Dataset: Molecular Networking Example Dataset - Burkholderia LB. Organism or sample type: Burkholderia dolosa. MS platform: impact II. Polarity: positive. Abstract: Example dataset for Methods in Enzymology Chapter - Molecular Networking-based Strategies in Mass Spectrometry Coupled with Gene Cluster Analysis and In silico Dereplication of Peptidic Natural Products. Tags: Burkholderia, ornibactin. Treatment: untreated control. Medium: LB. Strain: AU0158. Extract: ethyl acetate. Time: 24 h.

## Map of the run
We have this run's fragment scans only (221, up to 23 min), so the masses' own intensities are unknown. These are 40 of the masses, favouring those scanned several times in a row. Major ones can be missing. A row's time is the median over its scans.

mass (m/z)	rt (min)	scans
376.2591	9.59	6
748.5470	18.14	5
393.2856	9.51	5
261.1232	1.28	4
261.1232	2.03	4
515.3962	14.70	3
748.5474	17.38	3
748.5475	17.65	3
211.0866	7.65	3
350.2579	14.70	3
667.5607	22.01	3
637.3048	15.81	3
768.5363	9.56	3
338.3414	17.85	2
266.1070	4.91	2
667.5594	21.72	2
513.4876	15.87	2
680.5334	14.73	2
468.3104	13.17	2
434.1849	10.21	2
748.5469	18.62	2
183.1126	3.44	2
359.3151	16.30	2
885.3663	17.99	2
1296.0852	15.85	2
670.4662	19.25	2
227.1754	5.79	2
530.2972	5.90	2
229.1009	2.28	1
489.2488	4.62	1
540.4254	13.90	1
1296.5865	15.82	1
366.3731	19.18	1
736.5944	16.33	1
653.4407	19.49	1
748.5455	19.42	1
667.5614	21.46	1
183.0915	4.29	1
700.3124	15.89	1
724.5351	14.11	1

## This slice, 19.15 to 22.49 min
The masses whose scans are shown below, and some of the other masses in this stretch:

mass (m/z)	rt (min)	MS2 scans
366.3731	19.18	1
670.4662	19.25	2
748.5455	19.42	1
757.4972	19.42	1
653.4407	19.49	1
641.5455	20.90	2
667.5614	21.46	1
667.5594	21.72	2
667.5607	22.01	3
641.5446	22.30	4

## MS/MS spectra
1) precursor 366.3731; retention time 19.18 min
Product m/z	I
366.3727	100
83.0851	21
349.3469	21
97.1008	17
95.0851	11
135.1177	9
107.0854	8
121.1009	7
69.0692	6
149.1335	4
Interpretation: Ion C24H48NO+, likely [M+H]+ of C24H47NO; structure open. Estimated probability 0.93.
Peaks: 69.0692 = C5H9+ | 83.0851 = C6H11+ | 95.0851 = C7H11+ | 97.1008 = C7H13+ | 107.0854 = C8H11+ | 121.1009 = C9H13+ | 135.1177 = C10H15+ | 149.1335 = C11H17+ | 349.3469 = C24H45O+ (NH3 lost) | 366.3727 = C24H48NO+ precursor

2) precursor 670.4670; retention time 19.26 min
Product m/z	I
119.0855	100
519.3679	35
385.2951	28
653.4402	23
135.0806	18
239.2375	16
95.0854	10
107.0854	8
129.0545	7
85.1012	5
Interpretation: Ion formula probably C40H64NO7+. Estimated probability 0.70.
Ranked candidates for C40H60O7 [M+NH4]+: CCCCCCCCCCCCCCCC(=O)OCC(O)C1OC(c2ccc(C)c(C)c2)OC2COC(c3ccc(C)c(C)c3)OC21 (in silico): 11% | CCCCCCCCCCCCCCCC(=O)OC(CO)C1OC(c2ccc(C)c(C)c2)OC2COC(c3ccc(C)c(C)c3)OC21 (in silico): 3% | other: 86%
Peaks: 85.1012 = C6H13+ | 95.0854 = C7H11+ | 107.0854 = C8H11+ | 119.0855 = C9H11+ | 129.0545 = C6H9O3+ | 135.0806 = C9H11O+ | 239.2375 = C16H31O+ | 385.2951 = C22H41O5+ | 519.3679 = C31H51O6+ | 653.4402 = C40H61O7+ (NH3 lost)

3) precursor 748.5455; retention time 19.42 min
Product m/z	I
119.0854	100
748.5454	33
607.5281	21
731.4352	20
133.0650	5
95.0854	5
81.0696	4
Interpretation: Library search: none. Tentative formulas, best first: C40H79NO9P+, score 0.21. Losses from the precursor: C2H8NO4P to 607.5281.

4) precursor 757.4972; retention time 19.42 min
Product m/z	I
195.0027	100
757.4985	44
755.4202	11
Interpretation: Ion C39H75NaO10P+, likely [M+Na]+ of C39H75O10P; structure open. Estimated probability 0.78.
Peaks: 195.0027 = C3H9NaO6P+ | 757.4985 = C39H75NaO10P+ precursor

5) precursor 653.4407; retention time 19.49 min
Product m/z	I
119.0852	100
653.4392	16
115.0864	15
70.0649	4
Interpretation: Ion formula probably C40H61O7+. This ion alone may not settle the call. Estimated probability 0.70.
Peaks: 119.0852 = C9H11+ | 653.4392 = C40H61O7+ precursor

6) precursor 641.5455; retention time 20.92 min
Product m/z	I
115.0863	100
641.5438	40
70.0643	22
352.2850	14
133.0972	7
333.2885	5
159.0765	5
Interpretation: Ion C37H73N2O6+, likely [M+H]+ of C37H72N2O6; structure open. Estimated probability 0.82. Class: Carboxylic acids and derivatives.
Peaks: 70.0643 = C4H8N+ | 115.0863 = C5H11N2O+ | 133.0972 = C5H13N2O2+ | 159.0765 = C6H11N2O3+ | 333.2885 = C21H37N2O+ | 352.2850 = C21H38NO3+ | 641.5438 = C37H73N2O6+ precursor

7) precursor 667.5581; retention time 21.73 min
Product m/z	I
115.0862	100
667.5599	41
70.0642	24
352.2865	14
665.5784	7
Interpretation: Ion formula probably C39H75N2O6+. Estimated probability 0.67.
Peaks: 70.0642 = C4H8N+ | 115.0862 = C5H11N2O+ | 667.5599 = C39H75N2O6+ precursor

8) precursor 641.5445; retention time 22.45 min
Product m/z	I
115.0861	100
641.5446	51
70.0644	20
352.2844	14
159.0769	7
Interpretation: Ion C37H73N2O6+, likely [M+H]+ of C37H72N2O6; structure open. Estimated probability 0.82.
Peaks: 70.0644 = C4H8N+ | 115.0861 = C5H11N2O+ | 159.0769 = C6H11N2O3+ | 352.2844 = C21H38NO3+ | 641.5446 = C37H73N2O6+ precursor

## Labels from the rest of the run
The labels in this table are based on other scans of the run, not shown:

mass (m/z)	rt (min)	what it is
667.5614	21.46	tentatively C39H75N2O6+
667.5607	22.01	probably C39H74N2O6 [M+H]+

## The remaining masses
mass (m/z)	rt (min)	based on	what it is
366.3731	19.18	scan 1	probably C24H47NO [M+H]+
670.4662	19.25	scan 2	tentatively C40H64NO7+
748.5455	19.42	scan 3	unknown
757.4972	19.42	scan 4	probably C39H75O10P [M+Na]+
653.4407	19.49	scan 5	tentatively C40H61O7+
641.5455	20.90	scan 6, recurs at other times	probably C37H72N2O6 [M+H]+ (perhaps background, or a peak's tail)
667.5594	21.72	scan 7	tentatively C39H75N2O6+
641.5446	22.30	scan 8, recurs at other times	probably C37H72N2O6 [M+H]+ (perhaps background, or a peak's tail)